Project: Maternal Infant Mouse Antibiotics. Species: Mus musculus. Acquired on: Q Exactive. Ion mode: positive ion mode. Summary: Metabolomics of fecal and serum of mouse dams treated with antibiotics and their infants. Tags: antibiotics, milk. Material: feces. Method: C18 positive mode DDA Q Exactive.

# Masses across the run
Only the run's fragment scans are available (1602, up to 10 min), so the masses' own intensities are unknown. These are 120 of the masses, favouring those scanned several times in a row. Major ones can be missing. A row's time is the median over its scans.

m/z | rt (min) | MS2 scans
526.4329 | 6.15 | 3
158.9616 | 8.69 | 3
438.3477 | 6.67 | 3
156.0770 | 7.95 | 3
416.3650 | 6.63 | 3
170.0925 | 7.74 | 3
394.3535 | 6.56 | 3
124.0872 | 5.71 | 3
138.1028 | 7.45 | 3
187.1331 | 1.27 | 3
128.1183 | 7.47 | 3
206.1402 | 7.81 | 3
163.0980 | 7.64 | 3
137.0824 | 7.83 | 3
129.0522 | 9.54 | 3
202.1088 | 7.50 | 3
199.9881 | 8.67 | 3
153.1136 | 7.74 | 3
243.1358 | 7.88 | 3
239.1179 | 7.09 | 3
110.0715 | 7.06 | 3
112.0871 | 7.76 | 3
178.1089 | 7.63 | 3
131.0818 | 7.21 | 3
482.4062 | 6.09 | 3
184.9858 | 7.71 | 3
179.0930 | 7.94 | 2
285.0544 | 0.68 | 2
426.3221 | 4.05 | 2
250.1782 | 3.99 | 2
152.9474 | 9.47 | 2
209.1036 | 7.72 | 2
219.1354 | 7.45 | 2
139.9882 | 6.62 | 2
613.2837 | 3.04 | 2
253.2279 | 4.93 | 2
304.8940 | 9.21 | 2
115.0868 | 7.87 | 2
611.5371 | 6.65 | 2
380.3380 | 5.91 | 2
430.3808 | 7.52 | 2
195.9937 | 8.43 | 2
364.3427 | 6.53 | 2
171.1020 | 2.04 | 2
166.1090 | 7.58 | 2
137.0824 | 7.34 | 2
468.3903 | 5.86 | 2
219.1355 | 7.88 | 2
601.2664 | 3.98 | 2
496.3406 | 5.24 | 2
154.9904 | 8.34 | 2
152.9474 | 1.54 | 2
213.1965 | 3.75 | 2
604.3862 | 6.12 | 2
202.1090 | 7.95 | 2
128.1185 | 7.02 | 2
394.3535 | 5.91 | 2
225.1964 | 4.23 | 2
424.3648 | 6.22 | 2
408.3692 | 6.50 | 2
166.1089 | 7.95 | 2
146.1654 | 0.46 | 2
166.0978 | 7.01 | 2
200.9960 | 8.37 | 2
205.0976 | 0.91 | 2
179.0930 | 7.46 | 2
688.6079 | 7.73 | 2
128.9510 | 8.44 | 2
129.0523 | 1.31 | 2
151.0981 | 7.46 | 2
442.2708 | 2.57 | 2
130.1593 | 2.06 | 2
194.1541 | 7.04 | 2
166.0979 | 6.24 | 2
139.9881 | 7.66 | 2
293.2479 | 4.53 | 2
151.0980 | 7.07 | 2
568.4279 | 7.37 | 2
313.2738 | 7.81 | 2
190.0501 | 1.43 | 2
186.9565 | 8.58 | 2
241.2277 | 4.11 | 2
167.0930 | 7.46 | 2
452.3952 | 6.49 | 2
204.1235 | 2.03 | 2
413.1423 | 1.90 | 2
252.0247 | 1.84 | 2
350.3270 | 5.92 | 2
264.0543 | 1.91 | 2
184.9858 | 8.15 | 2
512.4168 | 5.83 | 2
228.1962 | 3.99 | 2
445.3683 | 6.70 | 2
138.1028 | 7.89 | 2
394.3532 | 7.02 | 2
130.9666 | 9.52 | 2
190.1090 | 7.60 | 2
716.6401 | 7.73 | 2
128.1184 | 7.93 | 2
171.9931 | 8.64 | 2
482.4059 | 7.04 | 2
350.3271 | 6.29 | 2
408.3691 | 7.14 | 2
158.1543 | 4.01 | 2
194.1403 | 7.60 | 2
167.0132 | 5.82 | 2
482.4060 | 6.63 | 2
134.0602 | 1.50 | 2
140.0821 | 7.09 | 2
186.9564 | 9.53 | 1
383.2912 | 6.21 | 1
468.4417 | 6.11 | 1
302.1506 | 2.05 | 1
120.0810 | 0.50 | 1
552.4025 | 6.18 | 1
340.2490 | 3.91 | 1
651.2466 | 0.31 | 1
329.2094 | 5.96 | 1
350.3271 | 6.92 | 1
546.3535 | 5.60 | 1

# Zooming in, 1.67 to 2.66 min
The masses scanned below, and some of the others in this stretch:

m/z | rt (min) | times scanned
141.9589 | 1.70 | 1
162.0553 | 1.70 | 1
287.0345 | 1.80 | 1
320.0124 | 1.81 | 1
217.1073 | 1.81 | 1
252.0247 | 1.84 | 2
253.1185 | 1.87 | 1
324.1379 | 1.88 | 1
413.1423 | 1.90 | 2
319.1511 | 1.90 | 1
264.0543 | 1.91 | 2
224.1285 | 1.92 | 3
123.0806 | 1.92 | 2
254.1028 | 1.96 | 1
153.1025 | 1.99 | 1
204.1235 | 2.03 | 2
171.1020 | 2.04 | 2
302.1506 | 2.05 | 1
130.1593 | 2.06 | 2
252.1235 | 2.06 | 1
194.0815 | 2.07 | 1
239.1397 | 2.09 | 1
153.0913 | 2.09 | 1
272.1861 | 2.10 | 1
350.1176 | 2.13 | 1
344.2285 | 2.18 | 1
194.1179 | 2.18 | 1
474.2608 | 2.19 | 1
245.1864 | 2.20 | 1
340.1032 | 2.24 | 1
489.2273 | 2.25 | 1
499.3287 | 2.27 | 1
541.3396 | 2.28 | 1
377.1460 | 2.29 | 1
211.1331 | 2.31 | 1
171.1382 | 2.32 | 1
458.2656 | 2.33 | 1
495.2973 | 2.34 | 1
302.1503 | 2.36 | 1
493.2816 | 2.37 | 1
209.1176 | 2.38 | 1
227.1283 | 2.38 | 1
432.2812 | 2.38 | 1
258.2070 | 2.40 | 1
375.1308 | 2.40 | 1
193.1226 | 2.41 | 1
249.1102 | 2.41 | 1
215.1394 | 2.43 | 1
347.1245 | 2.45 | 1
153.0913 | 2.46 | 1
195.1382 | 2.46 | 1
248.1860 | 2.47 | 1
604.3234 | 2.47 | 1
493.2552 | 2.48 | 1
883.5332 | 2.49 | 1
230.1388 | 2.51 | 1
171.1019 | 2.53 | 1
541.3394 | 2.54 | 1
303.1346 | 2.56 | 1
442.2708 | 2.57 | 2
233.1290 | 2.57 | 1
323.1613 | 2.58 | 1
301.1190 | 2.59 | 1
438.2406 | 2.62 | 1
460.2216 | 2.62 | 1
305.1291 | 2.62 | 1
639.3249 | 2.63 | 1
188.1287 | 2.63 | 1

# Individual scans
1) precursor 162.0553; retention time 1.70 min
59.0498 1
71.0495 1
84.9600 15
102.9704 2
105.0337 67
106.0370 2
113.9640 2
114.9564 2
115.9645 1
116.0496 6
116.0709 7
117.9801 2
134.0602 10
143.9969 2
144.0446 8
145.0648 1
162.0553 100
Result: Ion C9H8NO2+, likely [M+H]+ of C9H7NO2; structure open. Estimated probability 0.94.
Peak assignments:
- 105.0337 C7H5O+ (C2H3NO lost)
- 116.0496 C8H6N+ (CH2O2 lost)
- 134.0602 C8H8NO+ (CO lost)
- 144.0446 C9H6NO+ (H2O lost)
- 162.0553 C9H8NO2+ (precursor)

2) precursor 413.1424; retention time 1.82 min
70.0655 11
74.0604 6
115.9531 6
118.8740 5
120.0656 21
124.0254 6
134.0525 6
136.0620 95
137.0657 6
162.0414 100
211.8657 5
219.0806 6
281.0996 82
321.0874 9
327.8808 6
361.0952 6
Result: Formula C15H20N6O8, ion [M+H]+. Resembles N6-Threonylcarbamoyladenosine (CC(O)C(NC(=O)Nc1ncnc2c1ncn2C1OC(CO)C(O)C1O)C(=O)O) but not peak for peak; possibly an isomer. Compound class: Nucleosides, nucleotides, and analogues > Purine nucleosides.
Peak assignments:
- 74.0604 C3H8NO+
- 120.0656 C4H10NO3+
- 136.0620 C5H6N5+
- 162.0414 C6H4N5O+
- 281.0996 C10H13N6O4+

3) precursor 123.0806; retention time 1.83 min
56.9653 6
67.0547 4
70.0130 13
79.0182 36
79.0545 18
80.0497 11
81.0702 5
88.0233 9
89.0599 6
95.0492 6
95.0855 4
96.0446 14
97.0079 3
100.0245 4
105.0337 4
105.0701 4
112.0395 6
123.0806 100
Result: Composition C8H11O+; not identified further. May be an in-source fragment. Estimated probability 1.00.
Peak assignments:
- 67.0547 C5H7+ (C3H4O lost)
- 79.0182 C5H3O+ (C3H8 lost)
- 79.0545 C6H7+ (C2H4O lost)
- 81.0702 C6H9+ (C2H2O lost)
- 95.0492 C6H7O+ (C2H4 lost)
- 95.0855 C7H11+ (CO lost)
- 105.0701 C8H9+ (H2O lost)
- 123.0806 C8H11O+ (precursor)

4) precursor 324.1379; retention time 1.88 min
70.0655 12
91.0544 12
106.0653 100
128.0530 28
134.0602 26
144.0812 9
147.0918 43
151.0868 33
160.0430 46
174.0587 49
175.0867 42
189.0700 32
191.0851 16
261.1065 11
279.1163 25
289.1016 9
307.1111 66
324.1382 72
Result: Composition C15H22N3O3S+; not identified further. Estimated probability 1.00. Likely class: Carboxylic acids and derivatives.
Peak assignments:
- 70.0655 C4H8N+
- 91.0544 C7H7+
- 106.0653 C7H8N+
- 128.0530 C6H10NS+
- 134.0602 C8H8NO+
- 144.0812 C10H10N+
- 147.0918 C9H11N2+
- 151.0868 C8H11N2O+
- 160.0430 C6H10NO2S+
- 174.0587 C7H12NO2S+
- 175.0867 C10H11N2O+
- 189.0700 C7H13N2O2S+
- 191.0851 C7H15N2O2S+
- 261.1065 C14H17N2OS+ (CH5NO2 lost)
- 279.1163 C14H19N2O2S+ (CH3NO lost)
- 289.1016 C15H17N2O2S+ (H2O + NH3 lost)
- 307.1111 C15H19N2O3S+ (NH3 lost)
- 324.1382 C15H22N3O3S+ (precursor)

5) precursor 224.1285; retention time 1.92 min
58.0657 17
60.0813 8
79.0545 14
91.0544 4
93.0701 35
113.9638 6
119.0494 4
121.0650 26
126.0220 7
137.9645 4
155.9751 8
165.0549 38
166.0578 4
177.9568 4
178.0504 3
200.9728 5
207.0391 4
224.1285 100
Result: Composition C12H18NO3+; not identified further. Estimated probability 1.00.
Peak assignments:
- 58.0657 C3H8N+
- 60.0813 C3H10N+
- 79.0545 C6H7+
- 91.0544 C7H7+
- 93.0701 C7H9+
- 119.0494 C8H7O+
- 121.0650 C8H9O+
- 165.0549 C9H9O3+ (C3H9N lost)
- 224.1285 C12H18NO3+ (precursor)

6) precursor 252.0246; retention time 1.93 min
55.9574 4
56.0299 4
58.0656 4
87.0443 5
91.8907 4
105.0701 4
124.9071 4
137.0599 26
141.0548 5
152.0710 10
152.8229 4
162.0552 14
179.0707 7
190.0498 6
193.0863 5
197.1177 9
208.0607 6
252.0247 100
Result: Unassigned.

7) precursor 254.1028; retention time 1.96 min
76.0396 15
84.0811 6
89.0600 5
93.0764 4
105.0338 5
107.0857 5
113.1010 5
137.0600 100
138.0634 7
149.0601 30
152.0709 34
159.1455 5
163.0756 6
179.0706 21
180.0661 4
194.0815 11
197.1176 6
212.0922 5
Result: Ion C12H16NO5+, likely [M+H]+ of C12H15NO5; structure open. Estimated probability 0.91.
Peak assignments:
- 76.0396 C2H6NO2+
- 84.0811 C5H10N+
- 89.0600 C4H9O2+
- 105.0338 C7H5O+
- 107.0857 C8H11+
- 137.0600 C8H9O2+
- 149.0601 C9H9O2+
- 152.0709 C8H10NO2+
- 163.0756 C10H11O2+ (C2H5NO3 lost)
- 179.0706 C10H11O3+ (C2H5NO2 lost)
- 180.0661 C9H10NO3+ (C3H6O2 lost)
- 194.0815 C10H12NO3+ (C2H4O2 lost)
- 212.0922 C10H14NO4+ (C2H2O lost)
Structure candidates for C12H15NO5 [M+H]+, most likely first:
- 2-[3-(4-hydroxy-3-methoxyphenyl)propanoylamino]acetic acid, COc1cc(CCC(=O)NCC(=O)O)ccc1O (in silico) 0.08
- Dihydroferuloylglycine, COc1cc(CCC(=O)OC(=O)CN)ccc1O 0.05
- something else 0.87

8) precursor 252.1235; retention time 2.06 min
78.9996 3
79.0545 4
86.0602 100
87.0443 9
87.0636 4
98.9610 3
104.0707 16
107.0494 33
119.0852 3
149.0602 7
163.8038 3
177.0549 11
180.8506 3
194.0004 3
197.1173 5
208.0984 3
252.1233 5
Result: Ion C13H18NO4+, likely [M+H]+ of C13H17NO4; structure open. Estimated probability 0.95. Likely class: Carboxylic acids and derivatives.
Peak assignments:
- 86.0602 C4H8NO+
- 87.0443 C4H7O2+
- 104.0707 C4H10NO2+
- 107.0494 C7H7O+
- 149.0602 C9H9O2+
- 177.0549 C10H9O3+ (C3H9NO lost)
- 197.1173 C11H17O3+ (C2HNO lost)
- 252.1233 C13H18NO4+ (precursor)
Structure candidates for C13H17NO4 [M+H]+, most likely first:
- O=C(O)CCCNC(=O)CCc1ccc(O)cc1 (in silico) 0.21
- something else 0.79

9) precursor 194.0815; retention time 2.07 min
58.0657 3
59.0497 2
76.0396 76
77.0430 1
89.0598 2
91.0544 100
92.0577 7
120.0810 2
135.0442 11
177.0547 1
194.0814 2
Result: Best structure, with high confidence: Phenylacetylglycine, O=C(O)CNC(=O)Cc1ccccc1 (C10H11NO3, [M+H]+). Estimated probability 0.93. Likely class: Carboxylic acids and derivatives.
Peak assignments:
- 76.0396 C2H6NO2+
- 91.0544 C7H7+ benzyl/tropylium
- 135.0442 C8H7O2+ (C2H5NO lost)
- 194.0814 C10H12NO3+ (precursor)
Structure candidates for C10H11NO3 [M+H]+, most likely first:
- Phenylacetylglycine, O=C(O)CNC(=O)Cc1ccccc1 0.93
- something else 0.07

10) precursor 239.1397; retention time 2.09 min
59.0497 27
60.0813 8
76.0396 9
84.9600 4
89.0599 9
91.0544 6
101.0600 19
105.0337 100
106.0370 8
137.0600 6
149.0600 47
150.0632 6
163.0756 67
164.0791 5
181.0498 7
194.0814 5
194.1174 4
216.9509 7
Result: Ion C12H19N2O3+, likely [M+NH4]+ of C12H15NO3; structure open. Estimated probability 0.97.
Peak assignments:
- 59.0497 C3H7O+
- 60.0813 C3H10N+
- 76.0396 C2H6NO2+
- 91.0544 C7H7+
- 101.0600 C5H9O2+
- 105.0337 C7H5O+
- 137.0600 C8H9O2+
- 149.0600 C9H9O2+ (C3H10N2O lost)
- 163.0756 C10H11O2+ (C2H8N2O lost)
- 194.0814 C10H12NO3+ (C2H7N lost)
- 194.1174 C11H16NO2+ (CH3NO lost)

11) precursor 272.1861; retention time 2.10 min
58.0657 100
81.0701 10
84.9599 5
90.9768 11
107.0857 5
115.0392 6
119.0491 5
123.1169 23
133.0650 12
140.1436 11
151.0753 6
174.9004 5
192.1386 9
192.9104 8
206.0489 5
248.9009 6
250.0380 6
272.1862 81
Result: Ion C14H26NO4+, likely [M+H]+ of C14H25NO4; structure open. Estimated probability 0.96.
Peak assignments:
- 58.0657 C3H8N+
- 81.0701 C6H9+
- 107.0857 C8H11+
- 115.0392 C5H7O3+
- 119.0491 C8H7O+
- 123.1169 C9H15+
- 133.0650 C9H9O+
- 140.1436 C9H18N+
- 192.1386 C12H18NO+
- 272.1862 C14H26NO4+ (precursor)
Structure candidates for C14H25NO4 [M+H]+, most likely first:
- CC1(C)CC(OC(=O)CCCC(=O)O)CC(C)(C)N1 0.35
- COC(=O)CCC(=O)OC1CC(C)(C)NC(C)(C)C1 0.26
- CC(CC(=O)OC1CC(C)(C)NC(C)(C)C1)C(=O)O 0.05
- something else 0.34

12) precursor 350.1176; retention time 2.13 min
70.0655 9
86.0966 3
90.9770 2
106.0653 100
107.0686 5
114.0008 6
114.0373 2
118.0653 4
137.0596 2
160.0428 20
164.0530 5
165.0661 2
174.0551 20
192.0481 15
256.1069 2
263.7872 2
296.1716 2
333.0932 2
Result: [M+H]+, C16H19N3O4S, CC1(C)SC2C(NC(=O)C(N)c3ccccc3)C(=O)N2C1C(=O)O, Ampicillin [level 2].
Peak assignments:
- 70.0655 C4H8N+
- 106.0653 C7H8N+
- 114.0008 C4H4NOS+
- 114.0373 C5H8NS+
- 118.0653 C8H8N+
- 160.0428 C6H10NO2S+
- 164.0530 C9H10NS+
- 165.0661 C8H9N2O2+
- 174.0551 C10H8NO2+
- 192.0481 C10H10NOS+

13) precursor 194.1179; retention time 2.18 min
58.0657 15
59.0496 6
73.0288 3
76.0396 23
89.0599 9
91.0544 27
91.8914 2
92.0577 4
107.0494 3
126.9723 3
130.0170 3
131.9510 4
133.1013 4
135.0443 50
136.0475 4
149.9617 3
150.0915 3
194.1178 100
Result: Composition C11H16NO2+; not identified further. Estimated probability 1.00.
Peak assignments:
- 58.0657 C3H8N+
- 59.0496 C3H7O+
- 73.0288 C3H5O2+
- 76.0396 C2H6NO2+
- 91.0544 C7H7+
- 107.0494 C7H7O+ (C4H9NO lost)
- 133.1013 C10H13+ (CH3NO2 lost)
- 135.0443 C8H7O2+ (C3H9N lost)
- 150.0915 C9H12NO+ (C2H4O lost)
- 194.1178 C11H16NO2+ (precursor)

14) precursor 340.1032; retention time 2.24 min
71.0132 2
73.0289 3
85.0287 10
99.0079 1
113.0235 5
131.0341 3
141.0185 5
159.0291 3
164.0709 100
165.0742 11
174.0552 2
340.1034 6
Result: Composition C15H18NO8+; not identified further. Estimated probability 1.00. Likely class: Organooxygen compounds.
Peak assignments:
- 85.0287 C4H5O2+
- 113.0235 C5H5O3+
- 141.0185 C6H5O4+
- 164.0709 C9H10NO2+
- 340.1034 C15H18NO8+ (precursor)

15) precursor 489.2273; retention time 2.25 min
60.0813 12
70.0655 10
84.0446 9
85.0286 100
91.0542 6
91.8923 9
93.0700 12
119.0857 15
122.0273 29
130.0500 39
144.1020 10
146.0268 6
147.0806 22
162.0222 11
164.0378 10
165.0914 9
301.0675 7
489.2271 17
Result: Ranked ion formulas (unconfirmed): C22H37N2O8S+, score 0.24. By mass alone: 165.0914 C10H13O2+, 144.1020 C7H14NO2+, 130.0500 C5H8NO3+, 119.0857 C9H11+, 93.0700 C7H9+, 91.0542 C7H7+, 85.0286 C4H5O2+, 84.0446 C4H6NO+, 70.0655 C4H8N+, 60.0813 C3H10N+.

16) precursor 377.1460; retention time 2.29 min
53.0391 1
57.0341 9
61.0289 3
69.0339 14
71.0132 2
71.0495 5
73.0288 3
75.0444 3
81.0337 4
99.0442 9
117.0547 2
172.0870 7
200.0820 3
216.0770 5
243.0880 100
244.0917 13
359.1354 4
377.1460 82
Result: Level 2: Riboflavin | C17H20N4O6 | [M+H]+ | Cc1cc2nc3c(O)nc(=O)nc-3n(CC(O)C(O)C(O)CO)c2cc1C.
Peak assignments:
- 53.0391 C4H5+
- 57.0341 C3H5O+
- 61.0289 C2H5O2+
- 69.0339 C4H5O+
- 71.0132 C3H3O2+
- 71.0495 C4H7O+
- 73.0288 C3H5O2+
- 75.0444 C3H7O2+
- 81.0337 C5H5O+
- 99.0442 C5H7O2+
- 117.0547 C5H9O3+
- 172.0870 C10H10N3+
- 200.0820 C11H10N3O+
- 216.0770 C11H10N3O2+
- 243.0880 C12H11N4O2+
- 359.1354 C17H19N4O5+ (H2O lost)
- 377.1460 C17H21N4O6+ (precursor)

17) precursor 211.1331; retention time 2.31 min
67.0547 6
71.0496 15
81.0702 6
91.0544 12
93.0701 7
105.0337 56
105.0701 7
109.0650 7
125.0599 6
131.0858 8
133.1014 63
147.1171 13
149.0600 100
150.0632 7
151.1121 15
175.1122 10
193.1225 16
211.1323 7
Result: Composition C12H19O3+; not identified further. Estimated probability 1.00.
Peak assignments:
- 67.0547 C5H7+
- 71.0496 C4H7O+
- 81.0702 C6H9+
- 91.0544 C7H7+
- 93.0701 C7H9+
- 105.0337 C7H5O+
- 105.0701 C8H9+
- 109.0650 C7H9O+
- 125.0599 C7H9O2+ (C5H10O lost)
- 131.0858 C10H11+
- 133.1014 C10H13+ (C2H6O3 lost)
- 147.1171 C11H15+ (CH2O2 + H2O lost)
- 149.0600 C9H9O2+
- 151.1121 C10H15O+ (C2H4O2 lost)
- 175.1122 C12H15O+ (2 H2O lost)
- 193.1225 C12H17O2+ (H2O lost)
- 211.1323 C12H19O3+ (precursor)

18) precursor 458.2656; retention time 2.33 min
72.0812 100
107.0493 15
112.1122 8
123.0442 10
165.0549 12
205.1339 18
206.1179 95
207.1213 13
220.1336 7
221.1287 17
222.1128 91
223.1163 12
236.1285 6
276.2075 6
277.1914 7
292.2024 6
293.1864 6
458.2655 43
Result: Ion C25H36N3O5+, likely [M+H]+ of C25H35N3O5; structure open. Estimated probability 0.99. Likely class: Phenols.
Peak assignments:
- 72.0812 C4H10N+
- 107.0493 C7H7O+
- 112.1122 C7H14N+
- 123.0442 C7H7O2+
- 165.0549 C9H9O3+
- 205.1339 C12H17N2O+
- 206.1179 C12H16NO2+
- 220.1336 C13H18NO2+
- 221.1287 C12H17N2O2+
- 222.1128 C12H16NO3+
- 236.1285 C13H18NO3+
- 276.2075 C16H26N3O+
- 277.1914 C16H25N2O2+
- 292.2024 C16H26N3O2+
- 293.1864 C16H25N2O3+
- 458.2655 C25H36N3O5+ (precursor)
Structure candidates for C25H35N3O5 [M+H]+, most likely first:
- NCCCCN(CCCNC(=O)CCc1ccc(O)cc1)C(=O)CCc1ccc(O)c(O)c1 (in silico) 0.10
- NCCCCN(CCCNC(=O)CCc1ccc(O)c(O)c1)C(=O)CCc1ccc(O)cc1 (in silico) 0.06
- something else 0.84

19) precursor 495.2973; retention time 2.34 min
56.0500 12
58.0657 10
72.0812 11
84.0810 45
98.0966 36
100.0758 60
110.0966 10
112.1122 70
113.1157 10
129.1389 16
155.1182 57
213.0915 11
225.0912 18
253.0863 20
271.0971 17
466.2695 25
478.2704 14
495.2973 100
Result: Ion C28H39N4O4+, likely [M+H]+ of C28H38N4O4; structure open. Estimated probability 0.93.
Peak assignments:
- 56.0500 C3H6N+
- 58.0657 C3H8N+
- 72.0812 C4H10N+
- 84.0810 C5H10N+
- 98.0966 C6H12N+
- 100.0758 C5H10NO+
- 110.0966 C7H12N+
- 112.1122 C7H14N+
- 129.1389 C7H17N2+
- 155.1182 C8H15N2O+
- 213.0915 C14H13O2+
- 225.0912 C15H13O2+
- 253.0863 C16H13O3+
- 271.0971 C16H15O4+
- 478.2704 C28H36N3O4+ (NH3 lost)
- 495.2973 C28H39N4O4+ (precursor)
Structure candidates for C28H38N4O4 [M+H]+, most likely first:
- O=C1CC2NCCCNCCCCN(CCCN1)C(=O)CCc1ccc(O)c(c1)Oc1ccc2cc1 (in silico) 0.17
- O=C1CC2NCCCNCCCCN(CCCN1)C(=O)C(Cc1ccc(O)cc1)c1cc2ccc1O (in silico) 0.03
- something else 0.80

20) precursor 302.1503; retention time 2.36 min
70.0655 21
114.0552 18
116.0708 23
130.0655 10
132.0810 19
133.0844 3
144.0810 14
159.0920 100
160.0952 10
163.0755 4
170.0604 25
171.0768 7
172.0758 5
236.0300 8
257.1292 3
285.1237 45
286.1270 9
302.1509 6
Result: C16H19N3O3, [M+H]+: trp-pro or an isomer (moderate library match). O=C(O)C1CCCN1C(=O)C(N)Cc1c[nH]c2ccccc12.
Peak assignments:
- 132.0810 C9H10N+
- 144.0810 C10H10N+
- 159.0920 C10H11N2+
- 170.0604 C11H8NO+
- 257.1292 C15H17N2O2+ (CH3NO lost)
- 285.1237 C16H17N2O3+ (NH3 lost)
- 302.1509 C16H20N3O3+ (precursor)

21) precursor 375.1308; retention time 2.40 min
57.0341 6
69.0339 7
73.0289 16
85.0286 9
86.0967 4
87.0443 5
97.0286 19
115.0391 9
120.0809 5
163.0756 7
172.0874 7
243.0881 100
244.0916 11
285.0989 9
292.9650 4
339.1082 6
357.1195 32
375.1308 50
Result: Ion C17H19N4O6+, likely [M+H]+ of C17H18N4O6; structure open. Estimated probability 0.96. Likely class: Pteridines and derivatives.
Peak assignments:
- 57.0341 C3H5O+
- 69.0339 C4H5O+
- 73.0289 C3H5O2+
- 85.0286 C4H5O2+
- 86.0967 C5H12N+
- 87.0443 C4H7O2+
- 97.0286 C5H5O2+
- 115.0391 C5H7O3+
- 120.0809 C8H10N+
- 163.0756 C10H11O2+
- 172.0874 C10H10N3+
- 243.0881 C12H11N4O2+
- 285.0989 C14H13N4O3+ (C3H6O3 lost)
- 357.1195 C17H17N4O5+ (H2O lost)
- 375.1308 C17H19N4O6+ (precursor)

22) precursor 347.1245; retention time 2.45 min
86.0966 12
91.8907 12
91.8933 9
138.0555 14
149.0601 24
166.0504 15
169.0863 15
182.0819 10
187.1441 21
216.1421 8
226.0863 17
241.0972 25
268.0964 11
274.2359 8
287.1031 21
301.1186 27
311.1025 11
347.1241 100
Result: Tentative composition C17H19N2O6+. Estimated probability 0.65.
Peak assignments:
- 86.0966 C5H12N+
- 138.0555 C7H8NO2+
- 149.0601 C9H9O2+
- 166.0504 C8H8NO3+
- 169.0863 C9H13O3+
- 182.0819 C9H12NO3+
- 226.0863 C14H12NO2+
- 241.0972 C14H13N2O2+
- 268.0964 C16H14NO3+ (CH5NO3 lost)
- 287.1031 C15H15N2O4+ (C2H4O2 lost)
- 301.1186 C16H17N2O4+ (CH2O2 lost)
- 311.1025 C17H15N2O4+ (2 H2O lost)
- 347.1241 C17H19N2O6+ (precursor)

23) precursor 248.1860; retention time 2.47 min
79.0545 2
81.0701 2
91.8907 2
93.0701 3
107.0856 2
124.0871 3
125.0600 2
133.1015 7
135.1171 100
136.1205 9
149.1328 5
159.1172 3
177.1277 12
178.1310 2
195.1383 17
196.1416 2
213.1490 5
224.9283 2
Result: Ion C12H26NO4+, likely [M+NH4]+ of C12H22O4; structure open. Estimated probability 0.99.
Peak assignments:
- 133.1015 C10H13+
- 135.1171 C10H15+
- 149.1328 C11H17+
- 177.1277 C12H17O+
- 195.1383 C12H19O2+ (2 H2O + NH3 lost)
- 213.1490 C12H21O3+ (H2O + NH3 lost)

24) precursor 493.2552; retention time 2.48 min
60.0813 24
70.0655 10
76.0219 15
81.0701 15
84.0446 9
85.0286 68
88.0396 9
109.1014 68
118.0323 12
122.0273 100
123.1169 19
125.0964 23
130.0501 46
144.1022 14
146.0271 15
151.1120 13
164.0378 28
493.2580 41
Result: By mass alone: 151.1120 C10H15O+, 144.1022 C7H14NO2+, 130.0501 C5H8NO3+, 125.0964 C8H13O+, 123.1169 C9H15+, 109.1014 C8H13+, 88.0396 C3H6NO2+, 85.0286 C4H5O2+, 84.0446 C4H6NO+, 81.0701 C6H9+, 70.0655 C4H8N+, 60.0813 C3H10N+.

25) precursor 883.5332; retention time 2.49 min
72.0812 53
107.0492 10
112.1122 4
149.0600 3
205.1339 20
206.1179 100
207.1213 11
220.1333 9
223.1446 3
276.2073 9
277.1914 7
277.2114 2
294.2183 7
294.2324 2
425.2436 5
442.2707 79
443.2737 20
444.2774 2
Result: Composition C50H71N6O8+; not identified further. Estimated probability 0.91.
Peak assignments:
- 72.0812 C4H10N+
- 107.0492 C7H7O+
- 205.1339 C12H17N2O+
- 206.1179 C12H16NO2+
- 220.1333 C13H18NO2+
- 276.2073 C16H26N3O+
- 277.1914 C16H25N2O2+
- 294.2183 C16H28N3O2+
- 425.2436 C25H33N2O4+
- 442.2707 C25H36N3O4+

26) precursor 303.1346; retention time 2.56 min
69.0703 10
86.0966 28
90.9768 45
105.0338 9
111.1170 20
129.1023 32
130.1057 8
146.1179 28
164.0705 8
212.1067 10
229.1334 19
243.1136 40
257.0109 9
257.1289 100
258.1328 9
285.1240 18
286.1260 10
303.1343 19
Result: Ion C16H19N2O4+, likely [M+H]+ of C16H18N2O4; structure open. Estimated probability 0.80.
Peak assignments:
- 69.0703 C5H9+
- 86.0966 C5H12N+
- 105.0338 C7H5O+
- 111.1170 C8H15+
- 129.1023 C6H13N2O+
- 164.0705 C9H10NO2+
- 212.1067 C14H14NO+ (C2H5NO3 lost)
- 229.1334 C14H17N2O+ (C2H2O3 lost)
- 243.1136 C14H15N2O2+ (C2H4O2 lost)
- 257.1289 C15H17N2O2+ (CH2O2 lost)
- 285.1240 C16H17N2O3+ (H2O lost)
- 303.1343 C16H19N2O4+ (precursor)

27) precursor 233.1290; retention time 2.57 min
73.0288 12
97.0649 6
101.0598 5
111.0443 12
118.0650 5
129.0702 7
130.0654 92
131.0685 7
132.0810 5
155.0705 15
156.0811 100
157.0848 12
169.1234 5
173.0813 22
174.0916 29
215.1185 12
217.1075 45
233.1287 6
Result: Tentative composition C13H17N2O2+. Estimated probability 0.62.
Peak assignments:
- 73.0288 C3H5O2+
- 97.0649 C6H9O+
- 101.0598 C5H9O2+
- 111.0443 C6H7O2+
- 118.0650 C8H8N+
- 129.0702 C10H9+
- 130.0654 C9H8N+
- 132.0810 C9H10N+
- 156.0811 C11H10N+ (C2H7NO2 lost)
- 174.0916 C11H12NO+ (C2H5NO lost)
- 215.1185 C13H15N2O+ (H2O lost)
- 233.1287 C13H17N2O2+ (precursor)
Structure candidates for C13H16N2O2 [M+H]+, most likely first:
- N-acetyl-l-tryptophanol, CC(=O)NC(CO)Cc1c[nH]c2ccccc12 0.18
- something else 0.82

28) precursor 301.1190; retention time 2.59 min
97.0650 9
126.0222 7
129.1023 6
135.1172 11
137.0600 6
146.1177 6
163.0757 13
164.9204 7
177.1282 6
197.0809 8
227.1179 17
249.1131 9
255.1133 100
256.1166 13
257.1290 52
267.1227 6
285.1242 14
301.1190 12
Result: Ion C16H17N2O4+, likely [M+H]+ of C16H16N2O4; structure open. Estimated probability 0.70.
Peak assignments:
- 97.0650 C6H9O+
- 137.0600 C8H9O2+
- 163.0757 C10H11O2+
- 197.0809 C10H13O4+
- 227.1179 C14H15N2O+ (C2H2O3 lost)
- 255.1133 C15H15N2O2+ (CH2O2 lost)
- 257.1290 C15H17N2O2+ (CO2 lost)
- 301.1190 C16H17N2O4+ (precursor)

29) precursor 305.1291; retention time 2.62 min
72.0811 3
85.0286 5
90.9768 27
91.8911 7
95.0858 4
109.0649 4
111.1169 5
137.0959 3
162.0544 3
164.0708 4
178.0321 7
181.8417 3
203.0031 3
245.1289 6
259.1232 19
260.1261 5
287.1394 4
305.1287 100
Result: Mass differences fit CH2O2 to 259.1232. By mass alone: 137.0959 C9H13O+, 111.1169 C8H15+, 109.0649 C7H9O+, 95.0858 C7H11+, 85.0286 C4H5O2+, 72.0811 C4H10N+.

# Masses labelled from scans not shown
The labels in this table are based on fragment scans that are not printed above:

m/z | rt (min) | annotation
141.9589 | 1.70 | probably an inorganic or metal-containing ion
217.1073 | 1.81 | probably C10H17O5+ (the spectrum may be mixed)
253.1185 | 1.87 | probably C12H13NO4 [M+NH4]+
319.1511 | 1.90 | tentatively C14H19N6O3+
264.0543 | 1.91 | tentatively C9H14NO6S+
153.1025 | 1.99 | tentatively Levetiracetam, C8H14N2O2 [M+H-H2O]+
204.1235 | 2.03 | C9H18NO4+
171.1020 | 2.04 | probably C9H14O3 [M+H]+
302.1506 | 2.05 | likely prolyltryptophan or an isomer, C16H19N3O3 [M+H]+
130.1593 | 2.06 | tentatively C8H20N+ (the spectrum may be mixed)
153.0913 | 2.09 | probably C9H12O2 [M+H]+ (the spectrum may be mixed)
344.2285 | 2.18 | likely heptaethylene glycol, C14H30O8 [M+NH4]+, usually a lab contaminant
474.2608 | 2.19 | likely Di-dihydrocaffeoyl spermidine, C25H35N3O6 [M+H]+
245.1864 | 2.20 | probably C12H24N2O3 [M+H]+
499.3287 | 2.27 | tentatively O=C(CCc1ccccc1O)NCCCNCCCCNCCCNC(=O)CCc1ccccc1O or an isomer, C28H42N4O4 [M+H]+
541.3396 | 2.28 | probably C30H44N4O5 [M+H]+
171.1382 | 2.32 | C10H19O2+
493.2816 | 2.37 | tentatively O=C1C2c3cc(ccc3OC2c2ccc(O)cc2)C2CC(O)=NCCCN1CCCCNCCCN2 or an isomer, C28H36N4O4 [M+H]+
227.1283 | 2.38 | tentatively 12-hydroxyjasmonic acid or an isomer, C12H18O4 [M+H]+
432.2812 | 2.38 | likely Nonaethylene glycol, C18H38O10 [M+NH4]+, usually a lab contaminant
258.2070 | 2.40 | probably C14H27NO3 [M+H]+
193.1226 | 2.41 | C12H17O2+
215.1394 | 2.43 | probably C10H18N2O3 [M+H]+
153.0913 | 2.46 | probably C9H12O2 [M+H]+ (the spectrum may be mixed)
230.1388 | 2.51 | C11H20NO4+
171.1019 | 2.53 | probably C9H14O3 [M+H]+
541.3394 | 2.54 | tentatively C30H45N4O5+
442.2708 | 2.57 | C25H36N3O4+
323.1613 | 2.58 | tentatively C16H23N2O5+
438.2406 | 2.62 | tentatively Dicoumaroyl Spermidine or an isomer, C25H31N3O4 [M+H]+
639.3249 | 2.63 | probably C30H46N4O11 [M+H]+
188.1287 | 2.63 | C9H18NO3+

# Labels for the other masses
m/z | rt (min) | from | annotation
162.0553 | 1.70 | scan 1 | probably C9H7NO2 [M+H]+
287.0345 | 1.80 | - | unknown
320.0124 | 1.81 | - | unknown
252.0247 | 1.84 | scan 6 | unknown
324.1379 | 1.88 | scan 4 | C15H22N3O3S+
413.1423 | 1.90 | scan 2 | tentatively N6-Threonylcarbamoyladenosine or an isomer, C15H20N6O8 [M+H]+
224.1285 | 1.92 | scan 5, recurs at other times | C12H18NO3+ (perhaps background, or a peak's tail)
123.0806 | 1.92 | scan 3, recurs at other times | C8H11O+ (perhaps background, or a peak's tail)
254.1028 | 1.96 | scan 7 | probably C12H15NO5 [M+H]+
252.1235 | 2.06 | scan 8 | probably C13H17NO4 [M+H]+
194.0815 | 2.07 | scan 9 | Phenylacetylglycine, C10H11NO3 [M+H]+
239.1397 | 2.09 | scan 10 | probably C12H15NO3 [M+NH4]+
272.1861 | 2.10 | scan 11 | probably C14H25NO4 [M+H]+
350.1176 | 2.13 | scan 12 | putatively Ampicillin, C16H19N3O4S [M+H]+
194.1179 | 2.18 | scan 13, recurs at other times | C11H16NO2+ (perhaps background, or a peak's tail)
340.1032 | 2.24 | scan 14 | C15H18NO8+
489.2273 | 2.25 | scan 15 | unknown
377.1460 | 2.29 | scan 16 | putatively Riboflavin, C17H20N4O6 [M+H]+
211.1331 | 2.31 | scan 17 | C12H19O3+
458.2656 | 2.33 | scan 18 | probably C25H35N3O5 [M+H]+
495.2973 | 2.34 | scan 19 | probably C28H38N4O4 [M+H]+
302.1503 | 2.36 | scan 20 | tentatively trp-pro or an isomer, C16H19N3O3 [M+H]+
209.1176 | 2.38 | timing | probably [M+H-H2O]+ of the molecule that gives 227.1283 (tentatively 12-hydroxyjasmonic acid or an isomer)
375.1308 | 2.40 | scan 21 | probably C17H18N4O6 [M+H]+
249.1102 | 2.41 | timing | probably [M+Na]+ of the molecule that gives 227.1283 (tentatively 12-hydroxyjasmonic acid or an isomer)
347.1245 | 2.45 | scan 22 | tentatively C17H19N2O6+
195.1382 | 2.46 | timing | probably [M+H-2H2O]+ of the molecule that gives 248.1860 (C12H22O4)
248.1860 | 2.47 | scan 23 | probably C12H22O4 [M+NH4]+
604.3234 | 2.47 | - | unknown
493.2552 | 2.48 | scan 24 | unknown
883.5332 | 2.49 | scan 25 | C50H71N6O8+
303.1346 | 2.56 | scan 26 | probably C16H18N2O4 [M+H]+
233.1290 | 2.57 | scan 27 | tentatively C13H17N2O2+
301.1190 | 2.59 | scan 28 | probably C16H16N2O4 [M+H]+
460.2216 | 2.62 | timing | probably [M+Na]+ of the molecule that gives 438.2406 (tentatively Dicoumaroyl Spermidine or an isomer)
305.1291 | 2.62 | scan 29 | unknown

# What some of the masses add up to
- At 2.38 min, 3 masses probably come from one molecule, tentatively 12-hydroxyjasmonic acid or an isomer (C12H18O4): 227.1283 [M+H]+, 249.1102 [M+Na]+ and 209.1176 [M+H-H2O]+.
- At 2.47 min, 2 masses probably come from one molecule, C12H22O4: 248.1860 [M+NH4]+ and 195.1382 [M+H-2H2O]+.
- At 2.62 min, 2 masses probably come from one molecule, tentatively Dicoumaroyl Spermidine or an isomer (C25H31N3O4): 438.2406 [M+H]+ and 460.2216 [M+Na]+.